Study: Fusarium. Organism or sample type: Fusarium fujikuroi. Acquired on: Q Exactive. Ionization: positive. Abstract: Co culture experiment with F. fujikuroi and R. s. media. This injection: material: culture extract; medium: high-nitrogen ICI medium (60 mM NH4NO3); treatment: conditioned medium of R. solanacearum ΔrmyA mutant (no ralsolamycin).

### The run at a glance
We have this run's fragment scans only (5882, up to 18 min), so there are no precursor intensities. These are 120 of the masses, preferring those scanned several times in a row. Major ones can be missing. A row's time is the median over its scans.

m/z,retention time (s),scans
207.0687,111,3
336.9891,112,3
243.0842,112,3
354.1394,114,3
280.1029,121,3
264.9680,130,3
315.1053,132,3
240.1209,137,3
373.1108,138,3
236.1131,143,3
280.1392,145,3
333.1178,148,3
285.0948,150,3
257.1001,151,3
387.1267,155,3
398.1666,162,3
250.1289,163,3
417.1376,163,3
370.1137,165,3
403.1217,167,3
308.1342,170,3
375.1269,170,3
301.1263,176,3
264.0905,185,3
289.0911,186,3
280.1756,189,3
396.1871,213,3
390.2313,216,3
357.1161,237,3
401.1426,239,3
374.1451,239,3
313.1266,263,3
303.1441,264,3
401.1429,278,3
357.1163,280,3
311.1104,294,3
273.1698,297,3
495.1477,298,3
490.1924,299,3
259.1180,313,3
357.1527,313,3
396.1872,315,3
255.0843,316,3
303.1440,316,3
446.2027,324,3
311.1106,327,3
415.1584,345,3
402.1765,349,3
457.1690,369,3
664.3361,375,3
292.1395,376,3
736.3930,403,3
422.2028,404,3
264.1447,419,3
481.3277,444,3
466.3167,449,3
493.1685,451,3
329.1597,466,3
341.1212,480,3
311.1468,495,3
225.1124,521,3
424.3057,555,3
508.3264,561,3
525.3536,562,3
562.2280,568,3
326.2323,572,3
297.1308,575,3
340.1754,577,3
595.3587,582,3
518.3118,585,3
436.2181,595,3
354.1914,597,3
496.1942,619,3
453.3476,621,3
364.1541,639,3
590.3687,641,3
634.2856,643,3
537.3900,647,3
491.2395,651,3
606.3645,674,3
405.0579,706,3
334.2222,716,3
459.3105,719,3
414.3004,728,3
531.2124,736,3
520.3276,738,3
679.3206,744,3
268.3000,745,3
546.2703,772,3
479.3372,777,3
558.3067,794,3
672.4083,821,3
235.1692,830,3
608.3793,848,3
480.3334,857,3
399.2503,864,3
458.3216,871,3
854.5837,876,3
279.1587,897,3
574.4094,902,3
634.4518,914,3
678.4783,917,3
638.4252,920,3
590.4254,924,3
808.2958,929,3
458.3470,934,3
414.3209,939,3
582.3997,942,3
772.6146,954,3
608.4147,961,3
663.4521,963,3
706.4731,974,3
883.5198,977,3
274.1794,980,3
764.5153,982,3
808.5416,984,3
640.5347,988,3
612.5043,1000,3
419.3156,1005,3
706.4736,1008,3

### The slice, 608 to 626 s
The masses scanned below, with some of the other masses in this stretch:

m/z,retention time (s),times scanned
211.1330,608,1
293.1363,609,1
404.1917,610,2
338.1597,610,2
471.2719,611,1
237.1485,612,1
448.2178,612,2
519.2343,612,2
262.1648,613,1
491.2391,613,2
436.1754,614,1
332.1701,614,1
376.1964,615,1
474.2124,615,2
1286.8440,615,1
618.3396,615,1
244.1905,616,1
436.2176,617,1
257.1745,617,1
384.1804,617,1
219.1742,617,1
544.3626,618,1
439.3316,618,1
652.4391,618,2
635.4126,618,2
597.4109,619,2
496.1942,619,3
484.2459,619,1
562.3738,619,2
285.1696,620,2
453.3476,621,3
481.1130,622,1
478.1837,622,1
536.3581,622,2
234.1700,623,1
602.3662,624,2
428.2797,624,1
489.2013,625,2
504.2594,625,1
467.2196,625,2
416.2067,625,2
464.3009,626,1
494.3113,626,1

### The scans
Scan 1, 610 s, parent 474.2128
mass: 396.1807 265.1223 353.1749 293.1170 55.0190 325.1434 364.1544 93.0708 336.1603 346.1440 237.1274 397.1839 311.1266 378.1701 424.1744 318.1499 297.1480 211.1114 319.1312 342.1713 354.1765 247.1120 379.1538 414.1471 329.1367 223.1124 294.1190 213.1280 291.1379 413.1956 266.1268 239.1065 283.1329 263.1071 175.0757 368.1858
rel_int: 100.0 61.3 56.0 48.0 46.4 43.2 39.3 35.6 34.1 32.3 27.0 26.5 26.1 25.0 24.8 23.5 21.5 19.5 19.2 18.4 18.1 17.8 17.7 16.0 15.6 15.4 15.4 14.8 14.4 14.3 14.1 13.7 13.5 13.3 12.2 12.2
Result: Likely formula C25H31NO8 ([M+H]+, ion C25H32NO8+).
Peak formulas, by exact mass: 424.1744 C24H26NO6+; 413.1956 C24H29O6+; 396.1807 C23H26NO5+; 379.1538 C23H23O5+; 378.1701 C23H24NO4+; 368.1858 C22H26NO4+; 364.1544 C22H22NO4+; 353.1749 C22H25O4+; 346.1440 C22H20NO3+; 342.1713 C20H24NO4+; 336.1603 C21H22NO3+; 325.1434 C20H21O4+; 297.1480 C19H21O3+; 293.1170 C19H17O3+; 291.1379 C20H19O2+; 283.1329 C18H19O3+; 265.1223 C18H17O2+; 263.1071 C18H15O2+; 247.1120 C18H15O+; 239.1065 C16H15O2+; 237.1274 C17H17O+; 223.1124 C16H15O+; 213.1280 C15H17O+; 211.1114 C15H15O+; 175.0757 C11H11O2+; 93.0708 C7H9+; 55.0190 C3H3O+

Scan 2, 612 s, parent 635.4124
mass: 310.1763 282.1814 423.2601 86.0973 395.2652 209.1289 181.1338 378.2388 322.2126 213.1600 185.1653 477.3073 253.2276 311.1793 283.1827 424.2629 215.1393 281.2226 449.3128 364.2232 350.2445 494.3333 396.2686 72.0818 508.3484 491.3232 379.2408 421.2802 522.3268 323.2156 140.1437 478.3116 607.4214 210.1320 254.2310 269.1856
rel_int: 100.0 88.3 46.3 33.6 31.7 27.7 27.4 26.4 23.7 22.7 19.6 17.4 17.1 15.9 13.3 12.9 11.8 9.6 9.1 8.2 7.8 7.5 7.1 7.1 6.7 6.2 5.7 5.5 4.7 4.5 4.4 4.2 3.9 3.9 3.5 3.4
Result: Likely formula C32H54N6O7 ([M+H]+, ion C32H55N6O7+). Likely class: Carboxylic acids and derivatives.
Peak formulas, by exact mass: 508.3484 C26H46N5O5+; 494.3333 C25H44N5O5+; 350.2445 C19H32N3O3+; 322.2126 C17H28N3O3+; 310.1763 C15H24N3O4+; 282.1814 C14H24N3O3+; 281.2226 C16H29N2O2+; 253.2276 C15H29N2O+; 215.1393 C10H19N2O3+; 213.1600 C11H21N2O2+; 209.1289 C11H17N2O2+; 185.1653 C10H21N2O+; 181.1338 C10H17N2O+; 140.1437 C9H18N+; 86.0973 C5H12N+; 72.0818 C4H10N+

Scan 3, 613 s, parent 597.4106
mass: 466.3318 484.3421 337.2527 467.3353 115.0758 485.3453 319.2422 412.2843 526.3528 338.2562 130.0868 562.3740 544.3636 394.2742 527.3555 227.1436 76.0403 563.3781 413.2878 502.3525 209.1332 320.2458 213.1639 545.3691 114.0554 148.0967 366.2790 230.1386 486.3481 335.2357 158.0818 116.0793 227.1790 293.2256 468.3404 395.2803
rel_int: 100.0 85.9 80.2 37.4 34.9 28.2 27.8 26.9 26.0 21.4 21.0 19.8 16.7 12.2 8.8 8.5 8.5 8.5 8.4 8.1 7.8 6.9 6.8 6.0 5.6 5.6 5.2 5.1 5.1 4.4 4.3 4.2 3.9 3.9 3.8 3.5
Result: Likely formula C32H53NO8 ([M+NH4]+, ion C32H57N2O8+).
Peak formulas, by exact mass: 562.3740 C32H52NO7+; 544.3636 C32H50NO6+; 526.3528 C32H48NO5+; 502.3525 C30H48NO5+; 484.3421 C30H46NO4+; 466.3318 C30H44NO3+; 412.2843 C23H40O6+•; 394.2742 C23H38O5+•; 335.2357 C19H31N2O3+; 319.2422 C24H31+; 230.1386 C11H20NO4+; 227.1436 C16H19O+; 213.1639 C16H21+; 209.1332 C16H17+; 158.0818 C7H12NO3+; 148.0967 C6H14NO3+; 130.0868 C6H12NO2+; 115.0758 C6H11O2+; 114.0554 C5H8NO2+; 76.0403 C2H6NO2+

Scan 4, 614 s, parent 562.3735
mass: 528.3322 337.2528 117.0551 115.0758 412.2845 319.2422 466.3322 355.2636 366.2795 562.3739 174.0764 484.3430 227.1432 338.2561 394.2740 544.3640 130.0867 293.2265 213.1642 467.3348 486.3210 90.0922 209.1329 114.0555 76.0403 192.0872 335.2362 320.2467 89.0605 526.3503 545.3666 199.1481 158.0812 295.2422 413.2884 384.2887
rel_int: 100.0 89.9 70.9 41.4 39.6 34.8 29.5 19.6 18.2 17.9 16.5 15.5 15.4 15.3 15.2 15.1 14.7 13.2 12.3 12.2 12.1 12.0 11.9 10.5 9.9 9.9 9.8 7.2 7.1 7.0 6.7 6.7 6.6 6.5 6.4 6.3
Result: Appears at about the same time as scan 3, and the two masses fit one molecule, C32H53NO8, as [M+NH4]+ there and [M+H-H2O]+ here. The ion is then C32H52NO7+.
Peak formulas, by exact mass: 562.3739 C32H52NO7+ precursor; 544.3640 C32H50NO6+; 528.3322 C31H46NO6+; 486.3210 C29H44NO5+; 484.3430 C30H46NO4+; 466.3322 C30H44NO3+; 412.2845 C26H38NO3+; 394.2740 C23H38O5+•; 366.2795 C25H36NO+; 355.2636 C24H35O2+; 337.2528 C24H33O+; 295.2422 C22H31+; 293.2265 C22H29+; 227.1432 C16H19O+; 213.1642 C16H21+; 209.1329 C16H17+; 199.1481 C15H19+; 192.0872 C7H14NO5+; 174.0764 C7H12NO4+; 158.0812 C7H12NO3+; 130.0867 C6H12NO2+; 117.0551 C5H9O3+; 115.0758 C6H11O2+; 114.0555 C5H8NO2+; 90.0922 C4H12NO+; 76.0403 C2H6NO2+

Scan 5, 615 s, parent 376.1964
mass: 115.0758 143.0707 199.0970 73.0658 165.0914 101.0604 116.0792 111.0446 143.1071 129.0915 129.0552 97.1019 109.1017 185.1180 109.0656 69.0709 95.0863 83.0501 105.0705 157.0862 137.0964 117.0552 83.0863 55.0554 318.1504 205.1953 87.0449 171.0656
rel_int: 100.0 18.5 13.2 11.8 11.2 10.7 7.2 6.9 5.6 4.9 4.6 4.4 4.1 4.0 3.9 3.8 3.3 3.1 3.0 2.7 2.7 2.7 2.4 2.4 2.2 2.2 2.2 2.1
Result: Ion formula probably C17H30NO8+.
Peak formulas, by exact mass: 199.0970 C10H15O4+; 165.0914 C10H13O2+; 143.1071 C8H15O2+; 129.0915 C7H13O2+; 129.0552 C6H9O3+; 115.0758 C6H11O2+; 111.0446 C6H7O2+; 109.1017 C8H13+; 101.0604 C5H9O2+; 97.1019 C7H13+; 73.0658 C4H9O+

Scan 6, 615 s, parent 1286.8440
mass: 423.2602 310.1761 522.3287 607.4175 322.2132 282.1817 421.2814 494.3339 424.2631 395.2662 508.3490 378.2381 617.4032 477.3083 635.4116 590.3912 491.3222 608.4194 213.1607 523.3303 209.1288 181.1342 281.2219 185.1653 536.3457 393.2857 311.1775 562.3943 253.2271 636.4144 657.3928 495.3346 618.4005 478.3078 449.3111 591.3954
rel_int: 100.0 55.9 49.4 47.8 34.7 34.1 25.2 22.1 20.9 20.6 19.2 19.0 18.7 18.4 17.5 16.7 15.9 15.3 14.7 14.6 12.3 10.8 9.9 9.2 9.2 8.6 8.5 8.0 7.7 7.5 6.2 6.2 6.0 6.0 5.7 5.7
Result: Elutes with scan 2, and together they fit one molecule, C32H54N6O7, as [M+H]+ there and [2M+NH4]+ here. That would make the ion C64H112N13O14+.
Peak formulas, by exact mass: 282.1817 C14H24N3O3+; 213.1607 C11H21N2O2+; 209.1288 C11H17N2O2+; 185.1653 C10H21N2O+; 181.1342 C10H17N2O+

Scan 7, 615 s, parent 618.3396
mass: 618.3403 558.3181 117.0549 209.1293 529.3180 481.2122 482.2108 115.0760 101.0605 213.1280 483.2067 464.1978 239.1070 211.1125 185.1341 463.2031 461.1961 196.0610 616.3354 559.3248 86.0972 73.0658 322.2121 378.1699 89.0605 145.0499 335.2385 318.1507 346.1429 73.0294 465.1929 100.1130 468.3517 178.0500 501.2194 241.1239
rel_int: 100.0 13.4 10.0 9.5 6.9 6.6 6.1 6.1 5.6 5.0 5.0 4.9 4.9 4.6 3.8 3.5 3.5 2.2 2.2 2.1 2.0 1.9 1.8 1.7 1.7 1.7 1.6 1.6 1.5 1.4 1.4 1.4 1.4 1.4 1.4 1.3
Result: Elutes with scan 3, and the two masses fit one molecule, C32H53NO8, as [M+NH4]+ there and [M+K]+ here. So this ion is probably C32H53KNO8+.
Peak formulas, by exact mass: 558.3181 C30H49KNO6+; 481.2122 C22H36KNO8+•; 465.1929 C22H34KO8+; 461.1961 C23H34KO7+; 378.1699 C18H29KNO5+; 346.1429 C17H25KNO4+; 335.2385 C24H31O+; 318.1507 C21H20NO2+; 241.1239 C16H17O2+; 239.1070 C16H15O2+; 213.1280 C15H17O+; 211.1125 C15H15O+; 196.0610 C9H10NO4+; 185.1341 C14H17+; 178.0500 C9H8NO3+; 145.0499 C6H9O4+; 117.0549 C5H9O3+; 115.0760 C6H11O2+; 101.0605 C5H9O2+; 100.1130 C6H14N+; 86.0972 C5H12N+; 73.0658 C4H9O+; 73.0294 C3H5O2+

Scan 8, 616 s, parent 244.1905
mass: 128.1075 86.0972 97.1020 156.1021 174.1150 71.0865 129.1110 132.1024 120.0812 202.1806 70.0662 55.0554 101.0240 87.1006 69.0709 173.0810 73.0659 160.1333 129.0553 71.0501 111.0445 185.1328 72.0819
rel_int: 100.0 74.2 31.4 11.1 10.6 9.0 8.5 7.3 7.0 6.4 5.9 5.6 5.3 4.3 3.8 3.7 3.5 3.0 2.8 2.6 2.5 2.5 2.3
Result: Likely formula C13H25NO3 ([M+H]+, ion C13H26NO3+).
Peak formulas, by exact mass: 202.1806 C11H24NO2+; 156.1021 C8H14NO2+; 132.1024 C6H14NO2+; 128.1075 C7H14NO+; 120.0812 C8H10N+; 101.0240 C4H5O3+; 97.1020 C7H13+; 86.0972 C5H12N+; 71.0865 C5H11+; 70.0662 C4H8N+; 55.0554 C4H7+

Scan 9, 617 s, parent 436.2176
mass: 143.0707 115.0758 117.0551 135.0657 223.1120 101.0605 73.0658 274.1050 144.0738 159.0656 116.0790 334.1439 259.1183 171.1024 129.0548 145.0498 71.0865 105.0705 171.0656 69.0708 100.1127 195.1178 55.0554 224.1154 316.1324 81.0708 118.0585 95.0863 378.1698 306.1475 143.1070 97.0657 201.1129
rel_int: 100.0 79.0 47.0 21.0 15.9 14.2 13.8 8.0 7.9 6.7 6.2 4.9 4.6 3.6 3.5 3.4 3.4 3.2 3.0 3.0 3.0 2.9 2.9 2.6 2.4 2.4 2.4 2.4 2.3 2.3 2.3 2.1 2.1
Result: Likely formula C19H30O10 ([M+NH4]+, ion C19H34NO10+).
Peak formulas, by exact mass: 259.1183 C12H19O6+; 223.1120 C16H15O+; 159.0656 C7H11O4+; 135.0657 C5H11O4+; 117.0551 C5H9O3+; 115.0758 C6H11O2+; 101.0605 C5H9O2+; 73.0658 C4H9O+

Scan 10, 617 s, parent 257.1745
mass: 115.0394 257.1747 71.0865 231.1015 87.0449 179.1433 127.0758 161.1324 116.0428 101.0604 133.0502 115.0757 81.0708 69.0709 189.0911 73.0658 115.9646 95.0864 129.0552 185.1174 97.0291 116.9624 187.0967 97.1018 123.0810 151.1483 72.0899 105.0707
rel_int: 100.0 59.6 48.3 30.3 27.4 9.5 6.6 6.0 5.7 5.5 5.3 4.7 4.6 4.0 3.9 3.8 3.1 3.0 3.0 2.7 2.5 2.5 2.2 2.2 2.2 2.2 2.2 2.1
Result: The ion is C14H25O4+.
Peak formulas, by exact mass: 257.1747 C14H25O4+ precursor; 179.1433 C12H19O+; 161.1324 C12H17+; 133.0502 C5H9O4+; 127.0758 C7H11O2+; 115.0757 C6H11O2+; 115.0394 C5H7O3+; 101.0604 C5H9O2+; 87.0449 C4H7O2+; 81.0708 C6H9+; 71.0865 C5H11+

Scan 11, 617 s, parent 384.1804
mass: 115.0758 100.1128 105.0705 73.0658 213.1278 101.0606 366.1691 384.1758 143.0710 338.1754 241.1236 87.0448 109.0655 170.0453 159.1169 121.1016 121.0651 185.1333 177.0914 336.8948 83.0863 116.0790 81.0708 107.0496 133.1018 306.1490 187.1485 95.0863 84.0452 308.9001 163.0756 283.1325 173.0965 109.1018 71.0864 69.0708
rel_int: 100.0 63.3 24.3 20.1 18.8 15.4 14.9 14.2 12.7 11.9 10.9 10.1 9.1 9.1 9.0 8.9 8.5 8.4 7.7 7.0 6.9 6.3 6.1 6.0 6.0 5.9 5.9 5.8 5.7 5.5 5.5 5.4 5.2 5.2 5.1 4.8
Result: The ion is C22H26NO5+.
Peak formulas, by exact mass: 366.1691 C22H24NO4+; 338.1754 C21H24NO3+; 306.1490 C20H20NO2+; 283.1325 C18H19O3+; 241.1236 C16H17O2+; 213.1278 C15H17O+; 187.1485 C14H19+; 185.1333 C14H17+; 177.0914 C11H13O2+; 173.0965 C12H13O+; 170.0453 C7H8NO4+; 163.0756 C10H11O2+; 159.1169 C12H15+; 133.1018 C10H13+; 121.1016 C9H13+; 121.0651 C8H9O+; 115.0758 C6H11O2+; 109.1018 C8H13+; 109.0655 C7H9O+; 107.0496 C7H7O+; 105.0705 C8H9+; 101.0606 C5H9O2+; 100.1128 C6H14N+; 95.0863 C7H11+; 87.0448 C4H7O2+; 84.0452 C4H6NO+; 83.0863 C6H11+; 81.0708 C6H9+; 73.0658 C4H9O+; 71.0864 C5H11+; 69.0708 C5H9+

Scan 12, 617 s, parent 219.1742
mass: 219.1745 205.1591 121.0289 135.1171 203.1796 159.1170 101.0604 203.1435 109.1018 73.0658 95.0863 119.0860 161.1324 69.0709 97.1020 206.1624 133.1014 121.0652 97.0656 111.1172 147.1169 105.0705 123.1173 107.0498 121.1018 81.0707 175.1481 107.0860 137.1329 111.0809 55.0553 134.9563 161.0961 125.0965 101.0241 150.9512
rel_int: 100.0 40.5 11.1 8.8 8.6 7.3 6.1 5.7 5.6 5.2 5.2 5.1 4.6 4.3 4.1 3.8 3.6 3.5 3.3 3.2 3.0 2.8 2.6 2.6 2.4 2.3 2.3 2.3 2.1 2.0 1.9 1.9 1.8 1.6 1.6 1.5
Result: The ion is C15H23O+.
Peak formulas, by exact mass: 219.1745 C15H23O+ precursor; 205.1591 C14H21O+; 203.1435 C14H19O+; 175.1481 C13H19+; 161.1324 C12H17+; 161.0961 C11H13O+; 159.1170 C12H15+; 147.1169 C11H15+; 137.1329 C10H17+; 135.1171 C10H15+; 133.1014 C10H13+; 125.0965 C8H13O+; 123.1173 C9H15+; 121.1018 C9H13+; 121.0652 C8H9O+; 119.0860 C9H11+; 111.1172 C8H15+; 111.0809 C7H11O+; 109.1018 C8H13+; 107.0860 C8H11+; 107.0498 C7H7O+; 105.0705 C8H9+; 97.1020 C7H13+; 97.0656 C6H9O+; 95.0863 C7H11+; 81.0707 C6H9+; 73.0658 C4H9O+; 69.0709 C5H9+; 55.0553 C4H7+
Ranked candidates for C15H24O2 [M+H-H2O]+: 2,6-di-tert-butyl-4-methoxyphenol, COc1cc(C(C)(C)C)c(O)c(C(C)(C)C)c1, p=0.12; 3,5-Di-tert-butyl-4-hydroxybenzyl alcohol, CC(C)(C)c1cc(CO)cc(C(C)(C)C)c1O, p=0.10; something else, p=0.78

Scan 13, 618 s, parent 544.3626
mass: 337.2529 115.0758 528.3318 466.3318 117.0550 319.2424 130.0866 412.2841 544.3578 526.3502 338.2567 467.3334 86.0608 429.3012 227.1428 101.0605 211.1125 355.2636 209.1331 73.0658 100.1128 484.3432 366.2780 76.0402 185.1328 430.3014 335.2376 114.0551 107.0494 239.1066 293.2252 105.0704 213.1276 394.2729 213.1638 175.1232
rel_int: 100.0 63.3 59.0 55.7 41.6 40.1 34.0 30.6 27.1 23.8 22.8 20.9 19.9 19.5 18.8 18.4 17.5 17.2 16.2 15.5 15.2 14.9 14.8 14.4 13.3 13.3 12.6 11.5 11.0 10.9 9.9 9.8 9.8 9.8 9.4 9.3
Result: Appears at about the same time as scan 3, and together they fit one molecule, C32H53NO8, as [M+NH4]+ there and [M+H-2H2O]+ here. That would make the ion C32H50NO6+.
Peak formulas, by exact mass: 528.3318 C31H46NO6+; 484.3432 C30H46NO4+; 466.3318 C30H44NO3+; 429.3012 C27H41O4+; 366.2780 C22H38O4+•; 355.2636 C24H35O2+; 337.2529 C24H33O+; 335.2376 C24H31O+; 319.2424 C24H31+; 239.1066 C16H15O2+; 227.1428 C16H19O+; 213.1638 C16H21+; 213.1276 C15H17O+; 211.1125 C15H15O+; 209.1331 C16H17+; 185.1328 C14H17+; 130.0866 C6H12NO2+; 117.0550 C5H9O3+; 115.0758 C6H11O2+; 114.0551 C5H8NO2+; 107.0494 C7H7O+; 105.0704 C8H9+; 101.0605 C5H9O2+; 100.1128 C6H14N+; 86.0608 C4H8NO+; 76.0402 C2H6NO2+; 73.0658 C4H9O+

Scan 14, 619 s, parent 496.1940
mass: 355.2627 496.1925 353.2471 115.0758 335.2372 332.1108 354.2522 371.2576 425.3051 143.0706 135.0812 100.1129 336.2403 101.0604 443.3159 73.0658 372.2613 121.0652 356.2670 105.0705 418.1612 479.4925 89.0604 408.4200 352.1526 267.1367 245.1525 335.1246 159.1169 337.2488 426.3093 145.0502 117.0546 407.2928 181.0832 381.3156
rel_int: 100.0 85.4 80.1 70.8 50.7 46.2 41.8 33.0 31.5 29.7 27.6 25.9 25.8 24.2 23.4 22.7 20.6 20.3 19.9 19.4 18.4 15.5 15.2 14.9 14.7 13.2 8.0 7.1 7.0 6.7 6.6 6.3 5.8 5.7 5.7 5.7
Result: The ion is C25H31NNaO8+. This scan alone may not settle the call.

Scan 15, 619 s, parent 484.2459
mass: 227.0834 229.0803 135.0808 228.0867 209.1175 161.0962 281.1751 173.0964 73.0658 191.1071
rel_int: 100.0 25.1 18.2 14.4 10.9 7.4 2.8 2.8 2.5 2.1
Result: Likely formula C25H35ClO6 ([M+NH4]+, ion C25H39ClNO6+). Likely class: Benzene and substituted derivatives.
Peak formulas, by exact mass: 229.0803 C15H14Cl+; 227.0834 C12H16ClO2+; 209.1175 C12H17O3+; 161.0962 C11H13O+; 135.0808 C9H11O+
Ranked candidates for C25H35ClO6 [M+NH4]+: CC(C)(c1ccc(OCC(O)CCl)cc1)c1ccc(OCC(O)COCCCCO)cc1, p=0.26; COCC(C)OCC(O)COc1ccc(C(C)(C)c2ccc(OCC(O)CCl)cc2)cc1 (in silico), p=0.13; something else, p=0.61

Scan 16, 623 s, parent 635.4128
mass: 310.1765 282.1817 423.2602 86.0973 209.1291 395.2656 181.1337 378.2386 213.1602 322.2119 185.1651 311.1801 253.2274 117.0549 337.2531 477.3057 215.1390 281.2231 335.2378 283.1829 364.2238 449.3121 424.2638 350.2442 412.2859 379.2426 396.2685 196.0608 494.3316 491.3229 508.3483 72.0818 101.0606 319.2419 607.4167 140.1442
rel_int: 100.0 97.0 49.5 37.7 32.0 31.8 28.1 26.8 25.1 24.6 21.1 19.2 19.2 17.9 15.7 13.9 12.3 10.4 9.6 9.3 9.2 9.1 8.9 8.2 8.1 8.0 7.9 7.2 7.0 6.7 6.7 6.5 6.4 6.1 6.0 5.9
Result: Likely formula C32H54N6O7 ([M+H]+, ion C32H55N6O7+). Likely class: Carboxylic acids and derivatives.
Peak formulas, by exact mass: 607.4167 C31H55N6O6+; 508.3483 C26H46N5O5+; 477.3057 C20H41N6O7+; 412.2859 C26H38NO3+; 395.2656 C20H35N4O4+; 364.2238 C19H30N3O4+; 350.2442 C19H32N3O3+; 337.2531 C24H33O+; 335.2378 C24H31O+; 319.2419 C24H31+; 310.1765 C15H24N3O4+; 282.1817 C14H24N3O3+; 281.2231 C16H29N2O2+; 253.2274 C15H29N2O+; 215.1390 C10H19N2O3+; 213.1602 C11H21N2O2+; 209.1291 C11H17N2O2+; 196.0608 C9H10NO4+; 185.1651 C10H21N2O+; 181.1337 C10H17N2O+; 140.1442 C9H18N+; 117.0549 C5H9O3+; 101.0606 C5H9O2+; 86.0973 C5H12N+; 72.0818 C4H10N+

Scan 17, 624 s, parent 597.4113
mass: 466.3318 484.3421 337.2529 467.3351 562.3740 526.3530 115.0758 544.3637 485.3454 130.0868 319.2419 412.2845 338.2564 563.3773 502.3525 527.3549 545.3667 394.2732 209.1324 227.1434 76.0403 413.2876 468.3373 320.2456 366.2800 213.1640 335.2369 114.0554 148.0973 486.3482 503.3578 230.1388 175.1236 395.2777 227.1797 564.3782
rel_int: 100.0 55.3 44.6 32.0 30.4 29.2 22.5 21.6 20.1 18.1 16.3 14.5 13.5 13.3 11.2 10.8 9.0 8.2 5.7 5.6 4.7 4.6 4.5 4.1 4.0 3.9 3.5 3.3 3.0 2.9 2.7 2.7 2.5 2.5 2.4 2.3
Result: Likely formula C32H53NO8 ([M+NH4]+, ion C32H57N2O8+).
Peak formulas, by exact mass: 562.3740 C32H52NO7+; 544.3637 C32H50NO6+; 526.3530 C32H48NO5+; 502.3525 C30H48NO5+; 484.3421 C30H46NO4+; 466.3318 C30H44NO3+; 412.2845 C23H40O6+•; 319.2419 C24H31+; 227.1434 C16H19O+; 209.1324 C16H17+; 130.0868 C6H12NO2+; 115.0758 C6H11O2+; 76.0403 C2H6NO2+

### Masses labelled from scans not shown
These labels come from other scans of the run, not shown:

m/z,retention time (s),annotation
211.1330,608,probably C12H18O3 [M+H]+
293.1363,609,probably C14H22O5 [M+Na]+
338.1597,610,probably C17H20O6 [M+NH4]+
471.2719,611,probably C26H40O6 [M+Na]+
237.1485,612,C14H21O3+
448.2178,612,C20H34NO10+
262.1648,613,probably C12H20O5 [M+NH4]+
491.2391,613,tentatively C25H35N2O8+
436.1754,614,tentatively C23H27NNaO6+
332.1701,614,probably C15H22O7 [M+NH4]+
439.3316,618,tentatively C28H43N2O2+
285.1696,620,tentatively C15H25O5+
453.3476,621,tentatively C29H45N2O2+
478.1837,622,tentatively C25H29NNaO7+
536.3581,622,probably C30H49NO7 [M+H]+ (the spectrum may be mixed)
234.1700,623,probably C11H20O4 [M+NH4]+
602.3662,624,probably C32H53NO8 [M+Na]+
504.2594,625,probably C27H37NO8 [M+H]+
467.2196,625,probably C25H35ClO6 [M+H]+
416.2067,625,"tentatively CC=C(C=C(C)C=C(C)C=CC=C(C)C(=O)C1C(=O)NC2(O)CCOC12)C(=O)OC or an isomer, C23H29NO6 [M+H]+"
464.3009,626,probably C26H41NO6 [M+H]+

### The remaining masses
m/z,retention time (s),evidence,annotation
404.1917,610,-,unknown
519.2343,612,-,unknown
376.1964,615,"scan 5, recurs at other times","tentatively C17H30NO8+ (perhaps background, or a peak's tail)"
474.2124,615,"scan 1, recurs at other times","probably C25H31NO8 [M+H]+ (perhaps background, or a peak's tail)"
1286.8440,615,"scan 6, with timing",probably [2M+NH4]+ of the molecule that gives 635.4126 (C32H54N6O7)
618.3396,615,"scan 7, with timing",probably [M+K]+ of the molecule that gives 597.4109 (C32H53NO8)
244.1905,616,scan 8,probably C13H25NO3 [M+H]+
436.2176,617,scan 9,probably C19H30O10 [M+NH4]+
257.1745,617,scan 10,C14H25O4+
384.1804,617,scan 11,C22H26NO5+
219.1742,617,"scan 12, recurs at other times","C15H23O+ (perhaps background, or a peak's tail)"
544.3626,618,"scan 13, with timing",probably [M+H-2H2O]+ of the molecule that gives 597.4109 (C32H53NO8)
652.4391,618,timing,probably [M+NH4]+ of the molecule that gives 635.4126 (C32H54N6O7)
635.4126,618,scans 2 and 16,probably C32H54N6O7 [M+H]+
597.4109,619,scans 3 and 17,probably C32H53NO8 [M+NH4]+
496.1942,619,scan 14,probably C25H31NNaO8+
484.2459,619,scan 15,probably C25H35ClO6 [M+NH4]+
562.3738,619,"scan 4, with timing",probably [M+H-H2O]+ of the molecule that gives 597.4109 (C32H53NO8)
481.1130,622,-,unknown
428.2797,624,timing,probably [M+H-2H2O]+ of the molecule that gives 464.3009 (C26H41NO6)
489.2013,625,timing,probably [M+Na]+ of the molecule that gives 467.2196 (C25H35ClO6)
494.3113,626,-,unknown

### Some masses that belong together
- At 618 s, 3 masses probably come from one molecule, C32H54N6O7: 635.4126 [M+H]+, 652.4391 [M+NH4]+ and 1286.8440 [2M+NH4]+.
- At 619 s, 4 masses probably come from one molecule, C32H53NO8: 597.4109 [M+NH4]+, 618.3396 [M+K]+, 562.3738 [M+H-H2O]+ and 544.3626 [M+H-2H2O]+.
- At 625 s, 2 masses probably come from one molecule, C25H35ClO6: 467.2196 [M+H]+ and 489.2013 [M+Na]+.
- At 626 s, 2 masses probably come from one molecule, C26H41NO6: 464.3009 [M+H]+ and 428.2797 [M+H-2H2O]+.